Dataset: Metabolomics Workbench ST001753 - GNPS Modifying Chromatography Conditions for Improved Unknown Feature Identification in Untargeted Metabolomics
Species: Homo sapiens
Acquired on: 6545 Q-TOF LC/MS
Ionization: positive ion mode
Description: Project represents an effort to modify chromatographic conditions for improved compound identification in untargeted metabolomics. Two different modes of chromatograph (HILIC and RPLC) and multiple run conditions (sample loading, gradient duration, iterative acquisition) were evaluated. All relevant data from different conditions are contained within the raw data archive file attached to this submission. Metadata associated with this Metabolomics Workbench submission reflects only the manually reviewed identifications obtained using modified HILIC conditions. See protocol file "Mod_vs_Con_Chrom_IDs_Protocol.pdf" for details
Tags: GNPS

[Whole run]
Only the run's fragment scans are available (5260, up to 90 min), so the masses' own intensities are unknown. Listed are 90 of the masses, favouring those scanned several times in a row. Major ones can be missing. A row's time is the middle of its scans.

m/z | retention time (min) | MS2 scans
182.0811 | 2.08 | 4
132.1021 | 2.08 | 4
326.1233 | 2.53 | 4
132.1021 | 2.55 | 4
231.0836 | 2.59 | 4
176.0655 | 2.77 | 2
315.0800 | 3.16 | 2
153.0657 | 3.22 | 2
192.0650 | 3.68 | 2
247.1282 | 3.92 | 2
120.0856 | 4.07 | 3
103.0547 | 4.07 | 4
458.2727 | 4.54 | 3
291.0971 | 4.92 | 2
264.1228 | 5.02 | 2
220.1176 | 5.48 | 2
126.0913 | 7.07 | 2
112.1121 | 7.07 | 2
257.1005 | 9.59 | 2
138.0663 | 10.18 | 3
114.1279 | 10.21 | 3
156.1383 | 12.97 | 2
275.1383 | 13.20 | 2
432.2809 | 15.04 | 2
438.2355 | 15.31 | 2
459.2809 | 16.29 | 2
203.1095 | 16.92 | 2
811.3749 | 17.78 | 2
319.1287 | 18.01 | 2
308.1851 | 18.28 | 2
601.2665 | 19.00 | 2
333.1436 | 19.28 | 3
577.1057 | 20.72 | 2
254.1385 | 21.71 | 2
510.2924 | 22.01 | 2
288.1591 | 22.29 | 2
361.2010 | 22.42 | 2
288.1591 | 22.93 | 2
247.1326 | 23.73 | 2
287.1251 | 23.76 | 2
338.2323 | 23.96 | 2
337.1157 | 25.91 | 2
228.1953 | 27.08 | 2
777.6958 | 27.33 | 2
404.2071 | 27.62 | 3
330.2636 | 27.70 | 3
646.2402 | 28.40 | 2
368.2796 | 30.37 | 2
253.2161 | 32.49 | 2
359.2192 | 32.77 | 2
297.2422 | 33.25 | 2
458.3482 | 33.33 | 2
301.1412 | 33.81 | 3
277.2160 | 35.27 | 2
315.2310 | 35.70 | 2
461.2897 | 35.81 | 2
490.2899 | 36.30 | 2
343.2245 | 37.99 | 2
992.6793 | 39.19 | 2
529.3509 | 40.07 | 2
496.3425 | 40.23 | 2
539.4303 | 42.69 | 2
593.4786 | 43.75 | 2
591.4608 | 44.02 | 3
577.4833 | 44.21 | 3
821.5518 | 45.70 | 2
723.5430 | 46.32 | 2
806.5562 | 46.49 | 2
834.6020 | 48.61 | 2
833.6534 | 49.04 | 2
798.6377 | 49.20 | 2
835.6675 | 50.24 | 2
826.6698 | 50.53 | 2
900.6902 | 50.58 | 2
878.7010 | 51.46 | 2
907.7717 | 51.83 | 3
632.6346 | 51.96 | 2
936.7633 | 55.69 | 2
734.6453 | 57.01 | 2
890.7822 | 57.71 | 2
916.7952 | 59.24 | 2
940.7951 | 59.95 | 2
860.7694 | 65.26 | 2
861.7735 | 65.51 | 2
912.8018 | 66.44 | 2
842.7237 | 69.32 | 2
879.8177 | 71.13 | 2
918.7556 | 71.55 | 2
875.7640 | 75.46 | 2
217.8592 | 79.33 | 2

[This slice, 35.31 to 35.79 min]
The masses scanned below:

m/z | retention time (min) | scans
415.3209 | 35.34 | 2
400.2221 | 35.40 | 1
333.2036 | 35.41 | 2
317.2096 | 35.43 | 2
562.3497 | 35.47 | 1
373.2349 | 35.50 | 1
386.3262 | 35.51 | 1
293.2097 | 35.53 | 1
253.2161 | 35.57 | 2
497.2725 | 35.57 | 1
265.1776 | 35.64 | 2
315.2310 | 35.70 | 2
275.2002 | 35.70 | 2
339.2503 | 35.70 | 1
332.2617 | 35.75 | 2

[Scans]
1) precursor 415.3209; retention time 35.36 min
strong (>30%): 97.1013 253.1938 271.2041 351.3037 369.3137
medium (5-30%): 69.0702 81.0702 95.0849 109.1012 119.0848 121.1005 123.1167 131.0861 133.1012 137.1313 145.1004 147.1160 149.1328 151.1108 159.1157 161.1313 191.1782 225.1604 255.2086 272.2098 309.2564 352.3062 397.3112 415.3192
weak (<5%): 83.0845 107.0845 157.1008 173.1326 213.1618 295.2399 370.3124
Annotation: Ion formula C27H43O3+; adduct and structure open. (p = 1.00).
Annotated peaks:
69.0702 C5H9+
81.0702 C6H9+
83.0845 C6H11+
95.0849 C7H11+
97.1013 C7H13+
107.0845 C8H11+
109.1012 C8H13+
119.0848 C9H11+
121.1005 C9H13+
123.1167 C9H15+
131.0861 C10H11+
133.1012 C10H13+
137.1313 C10H17+
145.1004 C11H13+
147.1160 C11H15+
149.1328 C11H17+
151.1108 C10H15O+
157.1008 C12H13+
159.1157 C12H15+
161.1313 C12H17+
173.1326 C13H17+
191.1782 C14H23+
253.1938 C19H25+ (C8H18O3 lost)
271.2041 C19H27O+ (C8H16O2 lost)
295.2399 C22H31+ (C5H12O3 lost)
309.2564 C23H33+ (C4H10O3 lost)
351.3037 C26H39+ (CH2O2 + H2O lost)
369.3137 C26H41O+ (CH2O2 lost)
397.3112 C27H41O2+ (H2O lost)
415.3192 C27H43O3+ precursor

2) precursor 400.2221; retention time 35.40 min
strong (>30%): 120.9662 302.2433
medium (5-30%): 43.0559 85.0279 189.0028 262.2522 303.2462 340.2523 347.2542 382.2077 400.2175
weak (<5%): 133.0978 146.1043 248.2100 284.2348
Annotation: A weak lead: SPBP 18:2;O2, C18H36NO5P, [M+Na]+.

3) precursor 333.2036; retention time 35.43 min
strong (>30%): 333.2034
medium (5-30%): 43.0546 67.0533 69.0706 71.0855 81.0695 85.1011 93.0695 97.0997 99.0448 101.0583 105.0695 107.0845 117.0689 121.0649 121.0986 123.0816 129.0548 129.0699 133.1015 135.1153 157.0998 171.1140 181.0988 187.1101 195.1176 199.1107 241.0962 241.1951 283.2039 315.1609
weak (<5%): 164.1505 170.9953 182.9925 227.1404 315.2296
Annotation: Ion formula probably C18H30NaO4+. (p = 0.79).
Annotated peaks:
43.0546 C3H7+
67.0533 C5H7+
69.0706 C5H9+
71.0855 C5H11+
81.0695 C6H9+
85.1011 C6H13+
93.0695 C7H9+
99.0448 C5H7O2+
105.0695 C8H9+
107.0845 C8H11+
117.0689 C9H9+
121.0649 C8H9O+
129.0548 C6H9O3+
129.0699 C10H9+
133.1015 C10H13+
157.0998 C12H13+
227.1404 C14H20NaO+ (C4H10O3 lost)
241.1951 C18H25+
333.2034 C18H30NaO4+ precursor

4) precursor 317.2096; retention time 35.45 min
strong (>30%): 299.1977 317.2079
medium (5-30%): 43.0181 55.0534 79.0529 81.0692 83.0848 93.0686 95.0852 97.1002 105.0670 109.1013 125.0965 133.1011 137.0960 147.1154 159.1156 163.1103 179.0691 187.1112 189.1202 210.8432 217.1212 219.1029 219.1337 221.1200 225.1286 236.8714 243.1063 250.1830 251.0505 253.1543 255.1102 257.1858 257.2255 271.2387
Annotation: Losses from the precursor: H2O to 299.1977. By mass alone: 137.0960 C9H13O+, 133.1011 C10H13+, 125.0965 C8H13O+, 109.1013 C8H13+, 97.1002 C7H13+, 95.0852 C7H11+, 83.0848 C6H11+, 81.0692 C6H9+, 55.0534 C4H7+, 43.0181 C2H3O+.

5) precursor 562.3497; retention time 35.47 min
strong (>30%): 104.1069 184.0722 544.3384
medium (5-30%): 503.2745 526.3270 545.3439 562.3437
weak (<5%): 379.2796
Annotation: Likely the lipid PC 20:2 (C28H52NO8P, [M+H]+). (p = 0.76).
Annotated peaks:
104.1069 C5H14NO+
184.0722 C5H15NO4P+
503.2745 C25H44O8P+ (C3H9N lost)
526.3270 C28H49NO6P+ (2 H2O lost)
544.3384 C28H51NO7P+ (H2O lost)
562.3437 C28H53NO8P+ precursor

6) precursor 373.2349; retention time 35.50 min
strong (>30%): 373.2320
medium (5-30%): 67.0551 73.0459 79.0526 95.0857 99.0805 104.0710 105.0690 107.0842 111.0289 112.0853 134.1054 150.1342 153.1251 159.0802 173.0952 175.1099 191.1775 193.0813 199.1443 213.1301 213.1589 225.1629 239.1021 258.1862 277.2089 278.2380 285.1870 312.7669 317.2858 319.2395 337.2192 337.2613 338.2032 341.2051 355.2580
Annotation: Ion formula probably C21H34NaO4+.

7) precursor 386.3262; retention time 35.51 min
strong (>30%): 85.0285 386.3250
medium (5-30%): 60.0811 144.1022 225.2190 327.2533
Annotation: [M+H]+ of CAR 15:0, C22H43NO4 (rule-based lipid annotation).
Annotated peaks:
60.0811 C3H10N+
85.0285 C4H5O2+
144.1022 C7H14NO2+
327.2533 C19H35O4+ (C3H9N lost)
386.3250 C22H44NO4+ precursor

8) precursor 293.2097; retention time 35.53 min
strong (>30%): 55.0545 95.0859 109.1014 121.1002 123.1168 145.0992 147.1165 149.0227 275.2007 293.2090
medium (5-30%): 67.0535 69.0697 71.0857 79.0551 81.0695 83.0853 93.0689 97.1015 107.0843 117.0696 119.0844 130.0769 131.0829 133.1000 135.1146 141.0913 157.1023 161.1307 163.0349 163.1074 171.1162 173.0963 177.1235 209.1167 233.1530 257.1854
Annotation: Formula only (level 4): ion C18H29O3+; adduct uncertain.
Annotated peaks:
55.0545 C4H7+
67.0535 C5H7+
69.0697 C5H9+
71.0857 C5H11+
81.0695 C6H9+
83.0853 C6H11+
93.0689 C7H9+
95.0859 C7H11+ (C11H18O3 lost)
97.1015 C7H13+ (C11H16O3 lost)
107.0843 C8H11+ (C10H18O3 lost)
109.1014 C8H13+ (C10H16O3 lost)
117.0696 C9H9+ (C9H20O3 lost)
119.0844 C9H11+ (C9H18O3 lost)
121.1002 C9H13+ (C9H16O3 lost)
123.1168 C9H15+ (C9H14O3 lost)
130.0769 C10H10+•
133.1000 C10H13+ (C8H16O3 lost)
141.0913 C8H13O2+ (C10H16O lost)
147.1165 C11H15+ (C7H14O3 lost)
209.1167 C12H17O3+ (C6H12 lost)
233.1530 C15H21O2+ (C3H8O lost)
275.2007 C18H27O2+ (H2O lost)
293.2090 C18H29O3+ precursor

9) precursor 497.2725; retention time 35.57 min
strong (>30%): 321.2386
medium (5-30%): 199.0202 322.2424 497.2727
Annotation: C24H42NaO9+; most likely C24H42O9 as [M+Na]+. No structure assigned. (p = 0.94).
Annotated peaks:
199.0202 C6H8NaO6+
321.2386 C18H34NaO3+ (C6H8O6 lost)
497.2727 C24H42NaO9+ precursor

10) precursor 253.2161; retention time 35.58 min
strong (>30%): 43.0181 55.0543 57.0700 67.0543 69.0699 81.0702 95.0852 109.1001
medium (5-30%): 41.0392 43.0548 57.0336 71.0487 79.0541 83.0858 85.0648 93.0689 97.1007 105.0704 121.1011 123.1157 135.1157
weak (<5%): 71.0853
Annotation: Ion formula C16H29O2+; adduct and structure open. (p = 1.00).
Annotated peaks:
41.0392 C3H5+
43.0181 C2H3O+
43.0548 C3H7+
55.0543 C4H7+ (C12H22O2 lost)
57.0336 C3H5O+ (C13H24O lost)
57.0700 C4H9+ (C12H20O2 lost)
67.0543 C5H7+ (C11H22O2 lost)
69.0699 C5H9+ (C11H20O2 lost)
71.0487 C4H7O+ (C12H22O lost)
71.0853 C5H11+ (C11H18O2 lost)
79.0541 C6H7+ (C10H22O2 lost)
81.0702 C6H9+ (C10H20O2 lost)
83.0858 C6H11+ (C10H18O2 lost)
85.0648 C5H9O+ (C11H20O lost)
93.0689 C7H9+ (C9H20O2 lost)
95.0852 C7H11+ (C9H18O2 lost)
97.1007 C7H13+ (C9H16O2 lost)
105.0704 C8H9+
109.1001 C8H13+ (C8H16O2 lost)
121.1011 C9H13+ (C7H16O2 lost)
123.1157 C9H15+ (C7H14O2 lost)
135.1157 C10H15+ (C6H14O2 lost)

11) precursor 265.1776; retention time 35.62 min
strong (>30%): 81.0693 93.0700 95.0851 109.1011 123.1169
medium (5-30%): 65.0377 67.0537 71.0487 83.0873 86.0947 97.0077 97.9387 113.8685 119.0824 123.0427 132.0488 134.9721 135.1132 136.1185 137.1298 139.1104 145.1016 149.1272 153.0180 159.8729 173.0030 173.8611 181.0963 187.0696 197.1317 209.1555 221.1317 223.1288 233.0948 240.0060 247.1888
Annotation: By mass alone: 123.1169 C9H15+, 109.1011 C8H13+, 95.0851 C7H11+, 81.0693 C6H9+, 67.0537 C5H7+, 65.0377 C5H5+.

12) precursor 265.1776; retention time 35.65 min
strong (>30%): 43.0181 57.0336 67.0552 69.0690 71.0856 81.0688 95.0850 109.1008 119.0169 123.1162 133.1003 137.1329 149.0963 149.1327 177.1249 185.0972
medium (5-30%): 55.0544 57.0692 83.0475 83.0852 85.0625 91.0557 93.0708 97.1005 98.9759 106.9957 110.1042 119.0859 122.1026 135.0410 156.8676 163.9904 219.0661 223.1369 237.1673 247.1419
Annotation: By mass alone: 137.1329 C10H17+, 133.1003 C10H13+, 123.1162 C9H15+, 109.1008 C8H13+, 97.1005 C7H13+, 95.0850 C7H11+, 83.0852 C6H11+, 71.0856 C5H11+, 69.0690 C5H9+, 57.0692 C4H9+, 57.0336 C3H5O+, 55.0544 C4H7+, 43.0181 C2H3O+.

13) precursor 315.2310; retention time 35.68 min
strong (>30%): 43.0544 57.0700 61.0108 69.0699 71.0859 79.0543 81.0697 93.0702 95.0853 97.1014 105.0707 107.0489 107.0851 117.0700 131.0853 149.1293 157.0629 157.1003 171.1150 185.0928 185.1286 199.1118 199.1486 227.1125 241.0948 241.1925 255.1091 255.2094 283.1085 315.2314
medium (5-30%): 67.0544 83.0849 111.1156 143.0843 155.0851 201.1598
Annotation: Ion formula C21H31O2+; adduct and structure open. (p = 0.96).
Annotated peaks:
43.0544 C3H7+
57.0700 C4H9+
67.0544 C5H7+
69.0699 C5H9+
71.0859 C5H11+
79.0543 C6H7+
81.0697 C6H9+
83.0849 C6H11+
93.0702 C7H9+
95.0853 C7H11+
97.1014 C7H13+
107.0489 C7H7O+
107.0851 C8H11+
111.1156 C8H15+
117.0700 C9H9+ (C12H22O2 lost)
131.0853 C10H11+ (C11H20O2 lost)
143.0843 C11H11+ (C10H20O2 lost)
155.0851 C12H11+ (C9H20O2 lost)
157.1003 C12H13+ (C9H18O2 lost)
199.1118 C14H15O+ (C7H16O lost)
199.1486 C15H19+ (C6H12O2 lost)
255.2094 C19H27+ (C2H4O2 lost)
315.2314 C21H31O2+ precursor

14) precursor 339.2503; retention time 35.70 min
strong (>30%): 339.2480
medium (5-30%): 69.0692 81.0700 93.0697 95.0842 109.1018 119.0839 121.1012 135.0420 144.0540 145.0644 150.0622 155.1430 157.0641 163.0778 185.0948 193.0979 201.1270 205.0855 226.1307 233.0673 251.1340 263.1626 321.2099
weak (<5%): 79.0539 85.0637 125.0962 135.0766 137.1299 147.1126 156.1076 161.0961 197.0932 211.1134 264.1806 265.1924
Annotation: By mass alone: 155.1430 C10H19O+, 147.1126 C6H15N2O2+, 125.0962 C8H13O+, 121.1012 C9H13+, 93.0697 C7H9+, 81.0700 C6H9+, 79.0539 C6H7+, 69.0692 C5H9+.

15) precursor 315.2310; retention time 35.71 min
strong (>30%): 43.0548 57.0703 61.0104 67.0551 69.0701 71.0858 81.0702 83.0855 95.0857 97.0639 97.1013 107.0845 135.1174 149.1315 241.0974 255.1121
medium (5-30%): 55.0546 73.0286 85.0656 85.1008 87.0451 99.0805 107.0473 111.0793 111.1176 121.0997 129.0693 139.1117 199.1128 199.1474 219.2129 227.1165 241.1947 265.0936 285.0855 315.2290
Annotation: Ion formula probably C21H31O2+. (p = 0.71).
Annotated peaks:
43.0548 C3H7+
55.0546 C4H7+
57.0703 C4H9+
69.0701 C5H9+
71.0858 C5H11+
73.0286 C3H5O2+
81.0702 C6H9+
83.0855 C6H11+
85.0656 C5H9O+
85.1008 C6H13+
95.0857 C7H11+
97.0639 C6H9O+
97.1013 C7H13+
99.0805 C6H11O+
107.0845 C8H11+
111.0793 C7H11O+
129.0693 C10H9+ (C11H22O2 lost)
135.1174 C10H15+ (C11H16O2 lost)
139.1117 C9H15O+ (C12H16O lost)
149.1315 C11H17+ (C10H14O2 lost)
199.1474 C15H19+ (C6H12O2 lost)
241.1947 C18H25+ (C3H6O2 lost)
315.2290 C21H31O2+ precursor

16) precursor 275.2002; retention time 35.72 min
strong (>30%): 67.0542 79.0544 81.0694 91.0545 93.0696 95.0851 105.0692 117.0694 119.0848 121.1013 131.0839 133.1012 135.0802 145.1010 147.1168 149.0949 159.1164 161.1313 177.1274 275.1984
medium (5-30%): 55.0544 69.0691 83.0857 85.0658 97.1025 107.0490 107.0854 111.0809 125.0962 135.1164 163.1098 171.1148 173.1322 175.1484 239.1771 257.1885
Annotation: Ion formula C18H27O2+; adduct and structure open. (p = 1.00). Likely class: Fatty Acyls.
Annotated peaks:
55.0544 C4H7+
67.0542 C5H7+
69.0691 C5H9+
79.0544 C6H7+ (C12H20O2 lost)
81.0694 C6H9+ (C12H18O2 lost)
83.0857 C6H11+ (C12H16O2 lost)
91.0545 C7H7+ (C11H20O2 lost)
93.0696 C7H9+ (C11H18O2 lost)
95.0851 C7H11+ (C11H16O2 lost)
105.0692 C8H9+ (C10H18O2 lost)
107.0490 C7H7O+ (C11H20O lost)
107.0854 C8H11+ (C10H16O2 lost)
111.0809 C7H11O+ (C11H16O lost)
117.0694 C9H9+ (C9H18O2 lost)
119.0848 C9H11+ (C9H16O2 lost)
121.1013 C9H13+ (C9H14O2 lost)
125.0962 C8H13O+ (C10H14O lost)
133.1012 C10H13+ (C8H14O2 lost)
135.0802 C9H11O+ (C9H16O lost)
135.1164 C10H15+ (C8H12O2 lost)
145.1010 C11H13+ (C7H14O2 lost)
147.1168 C11H15+ (C7H12O2 lost)
149.0949 C10H13O+ (C8H14O lost)
159.1164 C12H15+ (C6H12O2 lost)
161.1313 C12H17+ (C6H10O2 lost)
173.1322 C13H17+ (C5H10O2 lost)
175.1484 C13H19+ (C5H8O2 lost)
177.1274 C12H17O+ (C6H10O lost)
257.1885 C18H25O+ (H2O lost)
275.1984 C18H27O2+ precursor

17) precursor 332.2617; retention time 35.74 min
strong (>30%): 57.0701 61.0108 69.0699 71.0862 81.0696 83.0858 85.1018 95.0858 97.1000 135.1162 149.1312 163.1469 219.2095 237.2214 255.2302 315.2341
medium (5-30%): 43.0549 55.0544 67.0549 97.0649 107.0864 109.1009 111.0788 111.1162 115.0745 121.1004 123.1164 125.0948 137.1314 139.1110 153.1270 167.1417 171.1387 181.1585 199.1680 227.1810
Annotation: Formula candidates: C18H38NO2S+ 0.36. Losses from the precursor: NH3 to 315.2341. By mass alone: 123.1164 C9H15+, 121.1004 C9H13+, 111.1162 C8H15+, 109.1009 C8H13+, 97.0649 C6H9O+, 95.0858 C7H11+, 85.1018 C6H13+, 83.0858 C6H11+, 81.0696 C6H9+, 69.0699 C5H9+, 67.0549 C5H7+, 57.0701 C4H9+, 55.0544 C4H7+, 43.0549 C3H7+.

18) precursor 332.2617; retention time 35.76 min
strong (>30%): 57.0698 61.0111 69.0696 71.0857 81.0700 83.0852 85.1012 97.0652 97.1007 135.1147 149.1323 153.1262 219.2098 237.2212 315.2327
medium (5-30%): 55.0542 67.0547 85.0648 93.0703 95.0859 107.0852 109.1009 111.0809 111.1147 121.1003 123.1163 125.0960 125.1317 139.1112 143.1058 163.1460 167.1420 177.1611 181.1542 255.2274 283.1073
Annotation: Formula candidates: C18H38NO2S+ 0.49. By mass alone: 125.1317 C9H17+, 125.0960 C8H13O+, 123.1163 C9H15+, 121.1003 C9H13+, 111.0809 C7H11O+, 109.1009 C8H13+, 107.0852 C8H11+, 97.1007 C7H13+, 97.0652 C6H9O+, 95.0859 C7H11+, 93.0703 C7H9+, 85.1012 C6H13+, 85.0648 C5H9O+, 83.0852 C6H11+, 81.0700 C6H9+, 71.0857 C5H11+, 69.0696 C5H9+, 67.0547 C5H7+, 57.0698 C4H9+, 55.0542 C4H7+.

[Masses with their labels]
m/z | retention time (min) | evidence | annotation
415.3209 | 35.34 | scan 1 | C27H43O3+
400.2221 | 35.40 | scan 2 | tentatively SPBP 18:2;O2, C18H36NO5P [M+Na]+
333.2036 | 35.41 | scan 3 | tentatively C18H30NaO4+
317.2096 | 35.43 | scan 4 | no label
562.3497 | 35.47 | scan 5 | likely PC 20:2, C28H52NO8P [M+H]+
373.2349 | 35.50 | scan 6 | tentatively C21H34NaO4+
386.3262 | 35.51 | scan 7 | CAR 15:0, C22H43NO4 [M+H]+
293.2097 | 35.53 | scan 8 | C18H29O3+
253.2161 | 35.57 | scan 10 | C16H29O2+
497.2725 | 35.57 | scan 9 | probably C24H42O9 [M+Na]+
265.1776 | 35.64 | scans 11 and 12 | no label
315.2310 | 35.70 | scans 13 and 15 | C21H31O2+
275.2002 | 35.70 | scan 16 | C18H27O2+
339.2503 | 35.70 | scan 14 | no label
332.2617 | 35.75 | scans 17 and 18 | no label